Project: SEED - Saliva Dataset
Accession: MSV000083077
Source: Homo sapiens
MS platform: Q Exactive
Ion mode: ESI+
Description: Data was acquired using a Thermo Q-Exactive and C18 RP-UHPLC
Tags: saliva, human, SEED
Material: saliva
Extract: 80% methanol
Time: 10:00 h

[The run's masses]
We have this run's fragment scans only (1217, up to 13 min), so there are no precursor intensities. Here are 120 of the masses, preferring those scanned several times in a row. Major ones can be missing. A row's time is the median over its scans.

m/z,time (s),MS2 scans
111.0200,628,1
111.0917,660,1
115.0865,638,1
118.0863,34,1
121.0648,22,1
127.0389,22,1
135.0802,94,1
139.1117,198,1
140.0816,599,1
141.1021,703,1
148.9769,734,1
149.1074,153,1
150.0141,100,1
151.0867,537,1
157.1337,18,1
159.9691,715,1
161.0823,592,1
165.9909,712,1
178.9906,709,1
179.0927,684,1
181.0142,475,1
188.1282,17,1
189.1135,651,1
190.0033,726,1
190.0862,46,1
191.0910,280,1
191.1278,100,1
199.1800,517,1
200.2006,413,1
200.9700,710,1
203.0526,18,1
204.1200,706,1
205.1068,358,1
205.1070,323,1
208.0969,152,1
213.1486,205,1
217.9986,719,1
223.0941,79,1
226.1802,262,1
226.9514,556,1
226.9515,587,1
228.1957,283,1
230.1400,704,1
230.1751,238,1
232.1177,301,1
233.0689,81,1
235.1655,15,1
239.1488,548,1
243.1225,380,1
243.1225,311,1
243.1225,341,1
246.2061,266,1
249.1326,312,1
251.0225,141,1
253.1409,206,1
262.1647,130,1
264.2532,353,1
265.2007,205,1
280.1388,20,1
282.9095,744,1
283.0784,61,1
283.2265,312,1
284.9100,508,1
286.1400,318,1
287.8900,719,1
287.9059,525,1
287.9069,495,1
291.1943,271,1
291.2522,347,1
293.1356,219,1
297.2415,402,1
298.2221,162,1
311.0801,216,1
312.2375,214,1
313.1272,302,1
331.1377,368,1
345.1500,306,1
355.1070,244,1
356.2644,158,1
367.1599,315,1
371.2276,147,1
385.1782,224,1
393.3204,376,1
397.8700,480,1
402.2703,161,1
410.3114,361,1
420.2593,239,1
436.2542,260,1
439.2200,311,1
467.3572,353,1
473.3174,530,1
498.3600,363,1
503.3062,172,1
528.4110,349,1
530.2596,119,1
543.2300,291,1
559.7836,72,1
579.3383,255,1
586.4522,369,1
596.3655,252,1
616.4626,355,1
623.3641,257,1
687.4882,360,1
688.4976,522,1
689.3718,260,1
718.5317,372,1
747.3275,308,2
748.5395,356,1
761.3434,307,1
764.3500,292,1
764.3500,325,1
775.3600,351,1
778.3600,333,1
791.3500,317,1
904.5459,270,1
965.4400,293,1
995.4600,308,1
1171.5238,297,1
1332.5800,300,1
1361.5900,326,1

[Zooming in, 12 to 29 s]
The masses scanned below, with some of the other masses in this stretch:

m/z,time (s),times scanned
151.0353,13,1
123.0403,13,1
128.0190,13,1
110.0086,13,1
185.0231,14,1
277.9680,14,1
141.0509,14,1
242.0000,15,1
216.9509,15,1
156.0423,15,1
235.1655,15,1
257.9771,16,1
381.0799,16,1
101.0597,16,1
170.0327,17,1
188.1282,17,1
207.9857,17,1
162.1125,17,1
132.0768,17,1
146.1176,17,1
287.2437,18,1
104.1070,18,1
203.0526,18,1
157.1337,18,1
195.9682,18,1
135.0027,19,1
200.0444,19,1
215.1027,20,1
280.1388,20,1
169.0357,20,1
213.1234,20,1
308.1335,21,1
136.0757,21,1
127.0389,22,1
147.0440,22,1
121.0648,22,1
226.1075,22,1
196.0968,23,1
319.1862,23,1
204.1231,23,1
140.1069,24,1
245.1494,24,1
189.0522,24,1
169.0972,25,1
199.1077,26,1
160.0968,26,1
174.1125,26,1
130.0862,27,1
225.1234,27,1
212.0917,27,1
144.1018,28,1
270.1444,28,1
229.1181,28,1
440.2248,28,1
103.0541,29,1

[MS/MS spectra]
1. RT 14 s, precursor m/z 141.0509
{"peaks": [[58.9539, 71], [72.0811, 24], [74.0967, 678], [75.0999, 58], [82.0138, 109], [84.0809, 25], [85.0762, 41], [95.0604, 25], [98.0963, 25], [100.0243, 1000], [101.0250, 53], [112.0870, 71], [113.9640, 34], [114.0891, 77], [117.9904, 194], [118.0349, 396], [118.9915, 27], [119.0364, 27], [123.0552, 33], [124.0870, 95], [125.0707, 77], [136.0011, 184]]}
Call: Not annotated.

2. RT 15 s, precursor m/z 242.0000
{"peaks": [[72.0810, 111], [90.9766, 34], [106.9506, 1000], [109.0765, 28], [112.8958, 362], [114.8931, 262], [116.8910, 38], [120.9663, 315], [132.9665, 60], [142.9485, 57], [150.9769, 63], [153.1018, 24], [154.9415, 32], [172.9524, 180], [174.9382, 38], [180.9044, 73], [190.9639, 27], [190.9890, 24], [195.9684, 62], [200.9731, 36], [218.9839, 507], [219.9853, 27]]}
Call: Reads as inorganic or metal-containing ion. (p = 0.80)

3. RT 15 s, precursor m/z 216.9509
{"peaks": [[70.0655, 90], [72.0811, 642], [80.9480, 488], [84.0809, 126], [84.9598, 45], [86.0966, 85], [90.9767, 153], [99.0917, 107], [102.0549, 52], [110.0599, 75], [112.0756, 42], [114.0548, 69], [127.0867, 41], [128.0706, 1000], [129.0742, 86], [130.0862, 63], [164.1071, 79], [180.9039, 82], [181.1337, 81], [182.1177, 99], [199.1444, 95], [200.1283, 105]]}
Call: Reads as inorganic or metal-containing ion. A better scan would help confirm this. (p = 0.78)

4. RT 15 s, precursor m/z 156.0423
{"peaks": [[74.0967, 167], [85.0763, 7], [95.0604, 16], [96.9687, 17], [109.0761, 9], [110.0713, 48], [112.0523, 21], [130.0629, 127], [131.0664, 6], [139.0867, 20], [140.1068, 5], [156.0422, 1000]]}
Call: Reads as inorganic or metal-containing ion. A better scan would help confirm this. (p = 0.78)

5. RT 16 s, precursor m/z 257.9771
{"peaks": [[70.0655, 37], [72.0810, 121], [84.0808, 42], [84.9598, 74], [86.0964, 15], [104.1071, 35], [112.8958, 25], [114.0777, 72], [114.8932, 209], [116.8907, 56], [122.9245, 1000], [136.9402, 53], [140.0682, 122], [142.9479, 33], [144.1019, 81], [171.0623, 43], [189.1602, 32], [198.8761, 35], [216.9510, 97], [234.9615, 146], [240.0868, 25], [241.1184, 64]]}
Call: Reads as inorganic or metal-containing ion. (p = 0.80)

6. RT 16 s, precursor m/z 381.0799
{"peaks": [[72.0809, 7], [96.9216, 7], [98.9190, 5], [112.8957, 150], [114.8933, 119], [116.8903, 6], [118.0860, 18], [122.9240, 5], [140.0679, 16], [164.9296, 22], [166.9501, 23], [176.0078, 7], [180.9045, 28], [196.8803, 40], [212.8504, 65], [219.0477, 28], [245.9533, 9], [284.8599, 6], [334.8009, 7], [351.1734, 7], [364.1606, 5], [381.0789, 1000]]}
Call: Reads as inorganic or metal-containing ion. (p = 0.80)

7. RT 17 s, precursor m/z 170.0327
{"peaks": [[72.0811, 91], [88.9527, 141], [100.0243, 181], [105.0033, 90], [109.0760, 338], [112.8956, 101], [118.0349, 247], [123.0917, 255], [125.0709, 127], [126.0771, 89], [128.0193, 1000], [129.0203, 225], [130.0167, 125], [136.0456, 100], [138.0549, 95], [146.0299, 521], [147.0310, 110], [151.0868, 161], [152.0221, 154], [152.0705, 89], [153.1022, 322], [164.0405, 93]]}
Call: Composition C4H9KN3O2+; not identified further. This ion alone may not settle the call. Some main peaks are unassigned, so the spectrum may be mixed.

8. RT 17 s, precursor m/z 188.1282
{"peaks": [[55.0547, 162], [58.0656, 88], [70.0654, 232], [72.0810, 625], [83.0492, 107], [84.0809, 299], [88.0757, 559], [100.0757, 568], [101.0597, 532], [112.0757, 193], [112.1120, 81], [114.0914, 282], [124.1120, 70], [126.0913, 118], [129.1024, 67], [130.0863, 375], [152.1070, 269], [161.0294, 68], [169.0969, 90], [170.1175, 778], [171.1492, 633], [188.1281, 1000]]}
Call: Likely formula C9H17NO3 ([M+H]+, ion C9H18NO3+). (p = 0.73).
Annotated peaks:
  188.1281 = precursor
  170.1175 = C9H16NO2+ (H2O lost)
  152.1070 = C9H14NO+ (2 H2O lost)
  130.0863 = C6H12NO2+ (C3H6O lost)
  126.0913 = C7H12NO+ (C2H6O2 lost)
  124.1120 = C8H14N+ (CH2O2 + H2O lost)
  114.0914 = C6H12NO+ (C3H6O2 lost)
  112.1120 = C7H14N+ (C2H4O3 lost)
  112.0757 = C6H10NO+ (C3H8O2 lost)
  101.0597 = C5H9O2+ (C4H9NO lost)
  100.0757 = C5H10NO+ (C4H8O2 lost)
  88.0757 = C4H10NO+
  84.0809 = C5H10N+
  83.0492 = C5H7O+
  72.0810 = C4H10N+
  70.0654 = C4H8N+
  58.0656 = C3H8N+
  55.0547 = C4H7+

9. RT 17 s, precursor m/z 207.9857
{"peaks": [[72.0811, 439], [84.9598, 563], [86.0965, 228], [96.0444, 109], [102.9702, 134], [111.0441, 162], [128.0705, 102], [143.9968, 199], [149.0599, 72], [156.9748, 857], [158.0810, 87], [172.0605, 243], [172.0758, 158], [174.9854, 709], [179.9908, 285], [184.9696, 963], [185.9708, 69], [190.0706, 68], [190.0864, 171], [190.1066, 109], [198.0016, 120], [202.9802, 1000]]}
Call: Reads as inorganic or metal-containing ion. (p = 0.80)

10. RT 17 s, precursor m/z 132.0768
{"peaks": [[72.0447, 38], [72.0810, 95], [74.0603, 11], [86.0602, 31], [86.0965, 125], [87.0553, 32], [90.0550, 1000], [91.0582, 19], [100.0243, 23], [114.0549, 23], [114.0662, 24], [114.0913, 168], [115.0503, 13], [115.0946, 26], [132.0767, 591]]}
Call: [M+H]+ of C4H9N3O2, probably Creatine, CN(CC(=O)O)C(=N)N. (p = 0.81). Likely class: Carboxylic acids and derivatives.
Annotated peaks:
  132.0767 = precursor
  90.0550 = C3H8NO2+ (CH2N2 lost)
Possible structures for C4H9N3O2 [M+H]+ (probability):
  Creatine, CN(CC(=O)O)C(=N)N: 0.81
  none of these: 0.19

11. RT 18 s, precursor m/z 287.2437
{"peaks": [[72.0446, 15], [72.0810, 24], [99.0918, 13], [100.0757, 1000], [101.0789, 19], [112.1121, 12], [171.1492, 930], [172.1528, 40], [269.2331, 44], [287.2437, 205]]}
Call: [M+H]+ of C14H30N4O2, probably N1,N12-Diacetylspermine, CC(=O)NCCCNCCCCNCCCNC(C)=O. (p = 0.73). Likely class: Carboximidic acids and derivatives.
Annotated peaks:
  287.2437 = precursor
  269.2331 = C14H29N4O+ (H2O lost)
  171.1492 = C9H19N2O+ (*CCCCNCCCNC(C)=O)
  100.0757 = C5H10NO+ (*CCCNC(C)=O)
Possible structures for C14H30N4O2 [M+H]+ (probability):
  N1,N12-Diacetylspermine, CC(=O)NCCCNCCCCNCCCNC(C)=O: 0.73
  none of these: 0.27

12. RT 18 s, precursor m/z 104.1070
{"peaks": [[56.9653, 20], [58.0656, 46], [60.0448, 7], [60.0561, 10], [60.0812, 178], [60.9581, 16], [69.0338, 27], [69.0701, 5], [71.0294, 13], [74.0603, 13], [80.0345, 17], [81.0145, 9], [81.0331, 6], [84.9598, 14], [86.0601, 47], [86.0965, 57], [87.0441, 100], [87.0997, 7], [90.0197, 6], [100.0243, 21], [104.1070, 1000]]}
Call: Composition C5H14NO+; not identified further. A better scan would help confirm this. (p = 0.98).
Annotated peaks:
  104.1070 = precursor
  86.0965 = C5H12N+ (H2O lost)
  74.0603 = C3H8NO+ (C2H6 lost)
  60.0812 = C3H10N+ (C2H4O lost)
  60.0448 = C2H6NO+ (C3H8 lost)
  58.0656 = C3H8N+ (C2H6O lost)

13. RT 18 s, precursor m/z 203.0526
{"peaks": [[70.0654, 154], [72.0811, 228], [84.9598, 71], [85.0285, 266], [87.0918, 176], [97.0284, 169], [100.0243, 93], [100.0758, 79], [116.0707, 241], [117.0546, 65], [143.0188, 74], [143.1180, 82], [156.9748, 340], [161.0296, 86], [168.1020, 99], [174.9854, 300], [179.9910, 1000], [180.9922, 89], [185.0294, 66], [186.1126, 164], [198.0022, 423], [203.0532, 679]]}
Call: Small ions: 117.0546 C5H9O3+.

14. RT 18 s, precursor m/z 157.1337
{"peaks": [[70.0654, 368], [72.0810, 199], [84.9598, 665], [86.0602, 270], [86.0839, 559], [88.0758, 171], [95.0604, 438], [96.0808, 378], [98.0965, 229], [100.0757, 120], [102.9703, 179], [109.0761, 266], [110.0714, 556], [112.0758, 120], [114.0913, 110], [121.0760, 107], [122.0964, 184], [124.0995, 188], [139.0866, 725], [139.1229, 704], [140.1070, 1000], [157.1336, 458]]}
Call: Likely formula C8H16N2O ([M+H]+, ion C8H17N2O+). (p = 0.74).
Annotated peaks:
  157.1336 = precursor
  140.1070 = C8H14NO+ (NH3 lost)
  139.1229 = C8H15N2+ (H2O lost)
  122.0964 = C8H12N+ (H2O + NH3 lost)
  114.0913 = C6H12NO+ (C2H5N lost)
  112.0758 = C6H10NO+ (C2H7N lost)
  109.0761 = C6H9N2+
  100.0757 = C5H10NO+ (C3H7N lost)
  98.0965 = C6H12N+ (C2H5NO lost)
  96.0808 = C6H10N+ (C2H7NO lost)
  95.0604 = C5H7N2+
  88.0758 = C4H10NO+ (C4H7N lost)
  86.0602 = C4H8NO+ (C4H9N lost)
  72.0810 = C4H10N+ (C4H7NO lost)
  70.0654 = C4H8N+ (C4H9NO lost)

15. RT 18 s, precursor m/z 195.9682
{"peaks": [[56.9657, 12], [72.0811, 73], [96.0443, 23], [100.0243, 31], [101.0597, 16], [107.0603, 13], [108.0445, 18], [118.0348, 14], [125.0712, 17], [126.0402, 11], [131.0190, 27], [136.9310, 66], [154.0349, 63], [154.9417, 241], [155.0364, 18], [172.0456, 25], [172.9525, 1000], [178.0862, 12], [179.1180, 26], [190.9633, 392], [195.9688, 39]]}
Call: Reads as inorganic or metal-containing ion. (p = 0.80)

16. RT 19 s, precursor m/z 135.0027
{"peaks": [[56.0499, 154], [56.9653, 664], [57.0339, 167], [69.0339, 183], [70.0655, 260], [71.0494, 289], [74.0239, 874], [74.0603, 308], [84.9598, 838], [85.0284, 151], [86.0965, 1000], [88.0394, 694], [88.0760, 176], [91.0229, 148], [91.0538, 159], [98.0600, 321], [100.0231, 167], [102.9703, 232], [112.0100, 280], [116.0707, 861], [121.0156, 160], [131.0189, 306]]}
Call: Unassigned.

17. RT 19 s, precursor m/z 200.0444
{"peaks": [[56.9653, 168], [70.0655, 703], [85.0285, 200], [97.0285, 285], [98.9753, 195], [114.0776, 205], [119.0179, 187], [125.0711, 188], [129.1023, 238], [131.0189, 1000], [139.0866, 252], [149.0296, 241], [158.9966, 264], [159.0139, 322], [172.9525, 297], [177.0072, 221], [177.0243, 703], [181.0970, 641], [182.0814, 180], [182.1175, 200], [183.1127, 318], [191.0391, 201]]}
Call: Small ions: 125.0711 C6H9N2O+, 97.0285 C5H5O2+.

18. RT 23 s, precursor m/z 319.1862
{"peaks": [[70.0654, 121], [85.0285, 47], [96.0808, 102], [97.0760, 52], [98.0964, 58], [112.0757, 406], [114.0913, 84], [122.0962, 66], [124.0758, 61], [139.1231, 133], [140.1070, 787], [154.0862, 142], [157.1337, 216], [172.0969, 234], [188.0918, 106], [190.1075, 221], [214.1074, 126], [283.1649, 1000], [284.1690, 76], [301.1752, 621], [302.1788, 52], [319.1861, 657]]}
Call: Likely formula C14H26N2O6 ([M+H]+, ion C14H27N2O6+). (p = 0.74).
Annotated peaks:
  319.1861 = precursor
  301.1752 = C14H25N2O5+ (H2O lost)
  283.1649 = C14H23N2O4+ (2 H2O lost)
  214.1074 = C10H16NO4+
  190.1075 = C8H16NO4+
  188.0918 = C8H14NO4+
  172.0969 = C8H14NO3+
  157.1337 = C8H17N2O+
  154.0862 = C8H12NO2+
  140.1070 = C8H14NO+
  139.1231 = C8H15N2+
  124.0758 = C7H10NO+
  122.0962 = C8H12N+
  114.0913 = C6H12NO+
  112.0757 = C6H10NO+
  98.0964 = C6H12N+
  97.0760 = C5H9N2+
  96.0808 = C6H10N+
  85.0285 = C4H5O2+
  70.0654 = C4H8N+

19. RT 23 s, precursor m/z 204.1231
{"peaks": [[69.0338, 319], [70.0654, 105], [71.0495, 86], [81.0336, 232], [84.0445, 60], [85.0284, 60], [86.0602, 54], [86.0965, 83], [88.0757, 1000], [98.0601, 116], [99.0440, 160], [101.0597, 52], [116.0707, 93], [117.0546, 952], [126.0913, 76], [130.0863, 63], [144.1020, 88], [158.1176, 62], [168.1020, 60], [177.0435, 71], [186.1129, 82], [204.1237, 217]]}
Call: Composition C9H18NO4+; not identified further. (p = 1.00).
Annotated peaks:
  204.1237 = precursor
  186.1129 = C9H16NO3+ (H2O lost)
  168.1020 = C9H14NO2+ (2 H2O lost)
  158.1176 = C8H16NO2+ (CH2O2 lost)
  144.1020 = C7H14NO2+ (C2H4O2 lost)
  130.0863 = C6H12NO2+ (C3H6O2 lost)
  126.0913 = C7H12NO+ (C2H6O3 lost)
  117.0546 = C5H9O3+ (C4H9NO lost)
  116.0707 = C5H10NO2+ (C4H8O2 lost)
  101.0597 = C5H9O2+
  99.0440 = C5H7O2+
  98.0601 = C5H8NO+
  88.0757 = C4H10NO+
  86.0965 = C5H12N+
  86.0602 = C4H8NO+
  85.0284 = C4H5O2+
  84.0445 = C4H6NO+
  81.0336 = C5H5O+
  71.0495 = C4H7O+
  70.0654 = C4H8N+
  69.0338 = C4H5O+

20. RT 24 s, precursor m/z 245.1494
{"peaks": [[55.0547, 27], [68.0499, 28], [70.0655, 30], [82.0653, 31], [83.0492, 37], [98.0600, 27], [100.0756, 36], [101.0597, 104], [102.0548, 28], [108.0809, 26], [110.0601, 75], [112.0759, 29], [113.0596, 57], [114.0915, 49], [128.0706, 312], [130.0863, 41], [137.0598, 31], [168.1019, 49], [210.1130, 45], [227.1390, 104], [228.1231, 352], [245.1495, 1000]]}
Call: Composition C11H21N2O4+; not identified further. (p = 0.99).
Annotated peaks:
  245.1495 = precursor
  228.1231 = C11H18NO4+ (NH3 lost)
  227.1390 = C11H19N2O3+ (H2O lost)
  210.1130 = C11H16NO3+ (H2O + NH3 lost)
  168.1019 = C9H14NO2+ (C2H7NO2 lost)
  137.0598 = C8H9O2+
  130.0863 = C6H12NO2+
  128.0706 = C6H10NO2+
  114.0915 = C6H12NO+
  113.0596 = C6H9O2+
  112.0759 = C6H10NO+
  110.0601 = C6H8NO+
  108.0809 = C7H10N+
  102.0548 = C4H8NO2+
  101.0597 = C5H9O2+
  100.0756 = C5H10NO+
  98.0600 = C5H8NO+
  83.0492 = C5H7O+
  82.0653 = C5H8N+
  70.0655 = C4H8N+
  68.0499 = C4H6N+
  55.0547 = C4H7+

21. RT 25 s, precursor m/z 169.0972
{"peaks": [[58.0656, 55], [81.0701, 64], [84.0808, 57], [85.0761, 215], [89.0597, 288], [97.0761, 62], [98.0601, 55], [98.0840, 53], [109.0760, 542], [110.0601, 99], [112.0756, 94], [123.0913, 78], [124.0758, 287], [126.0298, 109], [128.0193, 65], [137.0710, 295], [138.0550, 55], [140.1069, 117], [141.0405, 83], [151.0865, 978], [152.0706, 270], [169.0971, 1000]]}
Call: Likely formula C8H12N2O2 ([M+H]+, ion C8H13N2O2+). (p = 0.82).
Annotated peaks:
  169.0971 = precursor
  152.0706 = C8H10NO2+ (NH3 lost)
  151.0865 = C8H11N2O+ (H2O lost)
  138.0550 = C7H8NO2+ (CH5N lost)
  137.0710 = C7H9N2O+ (CH4O lost)
  124.0758 = C7H10NO+ (CH3NO lost)
  123.0913 = C7H11N2+ (CH2O2 lost)
  112.0756 = C6H10NO+ (C2H3NO lost)
  110.0601 = C6H8NO+ (C2H5NO lost)
  109.0760 = C6H9N2+ (C2H4O2 lost)
  98.0601 = C5H8NO+ (C3H5NO lost)
  97.0761 = C5H9N2+ (C3H4O2 lost)
  85.0761 = C4H9N2+ (C4H4O2 lost)
  84.0808 = C5H10N+ (C3H3NO2 lost)
  81.0701 = C6H9+ (C2H4N2O2 lost)
  58.0656 = C3H8N+

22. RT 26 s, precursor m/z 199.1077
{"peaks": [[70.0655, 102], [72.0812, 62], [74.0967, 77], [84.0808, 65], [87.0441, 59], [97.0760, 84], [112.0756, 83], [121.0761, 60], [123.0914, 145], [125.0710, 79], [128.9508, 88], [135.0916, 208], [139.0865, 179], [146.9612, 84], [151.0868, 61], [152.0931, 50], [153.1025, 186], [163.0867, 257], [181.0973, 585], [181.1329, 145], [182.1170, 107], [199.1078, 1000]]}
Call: Likely formula C9H14N2O3 ([M+H]+, ion C9H15N2O3+). (p = 0.84).
Annotated peaks:
  199.1078 = precursor
  181.0973 = C9H13N2O2+ (H2O lost)
  163.0867 = C9H11N2O+ (2 H2O lost)
  153.1025 = C8H13N2O+ (CH2O2 lost)
  151.0868 = C8H11N2O+ (CH4O2 lost)
  139.0865 = C7H11N2O+ (C2H4O2 lost)
  135.0916 = C8H11N2+ (CH2O2 + H2O lost)
  125.0710 = C6H9N2O+ (C3H6O2 lost)
  123.0914 = C7H11N2+ (C2H4O3 lost)
  121.0761 = C7H9N2+ (C2H6O3 lost)
  112.0756 = C6H10NO+ (C3H5NO2 lost)
  97.0760 = C5H9N2+
  87.0441 = C4H7O2+
  84.0808 = C5H10N+
  74.0967 = C4H12N+
  72.0812 = C4H10N+
  70.0655 = C4H8N+

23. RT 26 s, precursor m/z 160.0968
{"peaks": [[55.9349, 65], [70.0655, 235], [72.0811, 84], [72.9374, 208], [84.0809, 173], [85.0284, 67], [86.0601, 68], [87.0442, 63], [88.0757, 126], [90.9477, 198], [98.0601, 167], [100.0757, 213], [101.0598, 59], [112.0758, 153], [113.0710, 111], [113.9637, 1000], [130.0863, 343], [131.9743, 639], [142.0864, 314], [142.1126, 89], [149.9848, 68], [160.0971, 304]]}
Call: Composition C7H14NO3+; not identified further. Some main peaks are unassigned, so the spectrum may be mixed.

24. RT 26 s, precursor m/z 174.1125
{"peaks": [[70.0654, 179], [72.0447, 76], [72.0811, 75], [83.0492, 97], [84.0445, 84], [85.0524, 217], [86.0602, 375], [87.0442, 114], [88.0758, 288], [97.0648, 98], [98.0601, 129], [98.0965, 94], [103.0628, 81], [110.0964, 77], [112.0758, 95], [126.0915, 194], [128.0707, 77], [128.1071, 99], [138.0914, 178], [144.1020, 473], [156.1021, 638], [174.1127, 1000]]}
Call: Likely formula C8H15NO3 ([M+H]+, ion C8H16NO3+). (p = 0.84).
Annotated peaks:
  174.1127 = precursor
  156.1021 = C8H14NO2+ (H2O lost)
  144.1020 = C7H14NO2+ (CH2O lost)
  138.0914 = C8H12NO+ (2 H2O lost)
  128.1071 = C7H14NO+ (CH2O2 lost)
  128.0707 = C6H10NO2+ (C2H6O lost)
  126.0915 = C7H12NO+ (CH4O2 lost)
  112.0758 = C6H10NO+ (C2H6O2 lost)
  110.0964 = C7H12N+ (CH2O2 + H2O lost)
  98.0965 = C6H12N+ (C2H4O3 lost)
  98.0601 = C5H8NO+ (C3H8O2 lost)
  97.0648 = C6H9O+ (C2H7NO2 lost)
  88.0758 = C4H10NO+ (C4H6O2 lost)
  87.0442 = C4H7O2+ (C4H9NO lost)
  86.0602 = C4H8NO+ (C4H8O2 lost)
  84.0445 = C4H6NO+ (C4H10O2 lost)
  83.0492 = C5H7O+ (C3H9NO2 lost)
  72.0811 = C4H10N+
  72.0447 = C3H6NO+
  70.0654 = C4H8N+

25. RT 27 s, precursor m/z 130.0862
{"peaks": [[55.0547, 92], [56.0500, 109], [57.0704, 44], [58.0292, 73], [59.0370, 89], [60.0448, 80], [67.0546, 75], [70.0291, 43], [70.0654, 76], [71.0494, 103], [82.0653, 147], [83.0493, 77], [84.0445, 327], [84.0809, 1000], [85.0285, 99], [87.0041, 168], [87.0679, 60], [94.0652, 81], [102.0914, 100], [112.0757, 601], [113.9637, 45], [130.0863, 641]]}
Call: Composition C6H12NO2+; not identified further. (p = 0.99).
Annotated peaks:
  130.0863 = precursor
  112.0757 = C6H10NO+ (H2O lost)
  102.0914 = C5H12NO+ (CO lost)
  94.0652 = C6H8N+ (2 H2O lost)
  85.0285 = C4H5O2+ (C2H7N lost)
  84.0809 = C5H10N+ (CH2O2 lost)
  84.0445 = C4H6NO+ (C2H6O lost)
  83.0493 = C5H7O+ (CH5NO lost)
  82.0653 = C5H8N+ (CH4O2 lost)
  71.0494 = C4H7O+ (C2H5NO lost)
  70.0654 = C4H8N+ (C2H4O2 lost)
  70.0291 = C3H4NO+ (C3H8O lost)
  67.0546 = C5H7+ (CH5NO2 lost)
  60.0448 = C2H6NO+ (C4H6O lost)
  58.0292 = C2H4NO+ (C4H8O lost)
  57.0704 = C4H9+ (C2H3NO2 lost)
  56.0500 = C3H6N+ (C3H6O2 lost)
  55.0547 = C4H7+ (C2H5NO2 lost)

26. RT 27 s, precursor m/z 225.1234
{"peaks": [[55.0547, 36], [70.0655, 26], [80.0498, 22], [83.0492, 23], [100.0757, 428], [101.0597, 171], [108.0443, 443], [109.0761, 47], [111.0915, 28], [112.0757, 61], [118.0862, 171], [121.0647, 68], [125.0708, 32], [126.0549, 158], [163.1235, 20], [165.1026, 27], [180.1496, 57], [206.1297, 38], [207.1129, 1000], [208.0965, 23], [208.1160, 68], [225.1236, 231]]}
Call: Likely formula C11H16N2O3 ([M+H]+, ion C11H17N2O3+). (p = 0.85).
Annotated peaks:
  225.1236 = precursor
  207.1129 = C11H15N2O2+ (H2O lost)
  126.0549 = C6H8NO2+ (C5H9NO lost)
  121.0647 = C8H9O+
  118.0862 = C5H12NO2+
  112.0757 = C6H10NO+
  109.0761 = C6H9N2+
  108.0443 = C6H6NO+
  101.0597 = C5H9O2+
  100.0757 = C5H10NO+

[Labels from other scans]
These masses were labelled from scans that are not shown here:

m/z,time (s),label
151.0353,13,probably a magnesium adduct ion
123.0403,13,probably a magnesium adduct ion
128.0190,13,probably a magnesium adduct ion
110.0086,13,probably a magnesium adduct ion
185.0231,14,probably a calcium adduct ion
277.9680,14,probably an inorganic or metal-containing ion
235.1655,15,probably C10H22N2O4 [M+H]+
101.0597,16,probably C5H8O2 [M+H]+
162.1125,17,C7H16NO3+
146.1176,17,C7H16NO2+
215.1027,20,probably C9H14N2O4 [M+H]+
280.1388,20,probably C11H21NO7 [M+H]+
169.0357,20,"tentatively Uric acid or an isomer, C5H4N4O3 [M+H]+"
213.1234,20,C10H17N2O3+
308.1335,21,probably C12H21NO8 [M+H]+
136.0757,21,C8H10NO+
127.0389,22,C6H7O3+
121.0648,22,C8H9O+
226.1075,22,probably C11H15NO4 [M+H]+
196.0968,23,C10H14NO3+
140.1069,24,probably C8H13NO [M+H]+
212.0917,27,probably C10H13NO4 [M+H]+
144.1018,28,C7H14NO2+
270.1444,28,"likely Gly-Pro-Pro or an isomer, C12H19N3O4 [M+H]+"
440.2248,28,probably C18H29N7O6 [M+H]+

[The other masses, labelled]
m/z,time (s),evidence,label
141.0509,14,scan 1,unassigned
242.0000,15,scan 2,probably an inorganic or metal-containing ion
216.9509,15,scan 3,probably an inorganic or metal-containing ion
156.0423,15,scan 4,probably an inorganic or metal-containing ion
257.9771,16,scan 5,probably an inorganic or metal-containing ion
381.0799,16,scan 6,probably an inorganic or metal-containing ion
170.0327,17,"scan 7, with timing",probably [M+K]+ of the molecule that gives 132.0768 (likely Creatine)
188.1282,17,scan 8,probably C9H17NO3 [M+H]+
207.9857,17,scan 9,probably an inorganic or metal-containing ion
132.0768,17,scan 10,"likely Creatine, C4H9N3O2 [M+H]+"
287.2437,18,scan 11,"likely N1,N12-Diacetylspermine, C14H30N4O2 [M+H]+"
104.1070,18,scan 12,probably C5H14NO+
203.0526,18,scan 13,unassigned
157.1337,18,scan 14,probably C8H16N2O [M+H]+
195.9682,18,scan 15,probably an inorganic or metal-containing ion
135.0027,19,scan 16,unassigned
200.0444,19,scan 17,unassigned
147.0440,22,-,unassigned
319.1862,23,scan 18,probably C14H26N2O6 [M+H]+
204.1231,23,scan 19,C9H18NO4+
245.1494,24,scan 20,C11H21N2O4+
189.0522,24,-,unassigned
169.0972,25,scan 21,probably C8H12N2O2 [M+H]+
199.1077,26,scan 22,probably C9H14N2O3 [M+H]+
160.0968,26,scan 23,probably C7H14NO3+ (the spectrum may be mixed)
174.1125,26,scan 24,probably C8H15NO3 [M+H]+
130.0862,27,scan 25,C6H12NO2+
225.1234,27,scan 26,probably C11H16N2O3 [M+H]+
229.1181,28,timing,probably [M+NH4]+ of the molecule that gives 212.0917 (C10H13NO4)
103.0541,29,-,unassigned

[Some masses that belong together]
- At 17 s, 2 masses probably come from one molecule, likely Creatine (C4H9N3O2): 132.0768 [M+H]+ and 170.0327 [M+K]+.
- At 27 s, 2 masses probably come from one molecule, C10H13NO4: 212.0917 [M+H]+ and 229.1181 [M+NH4]+.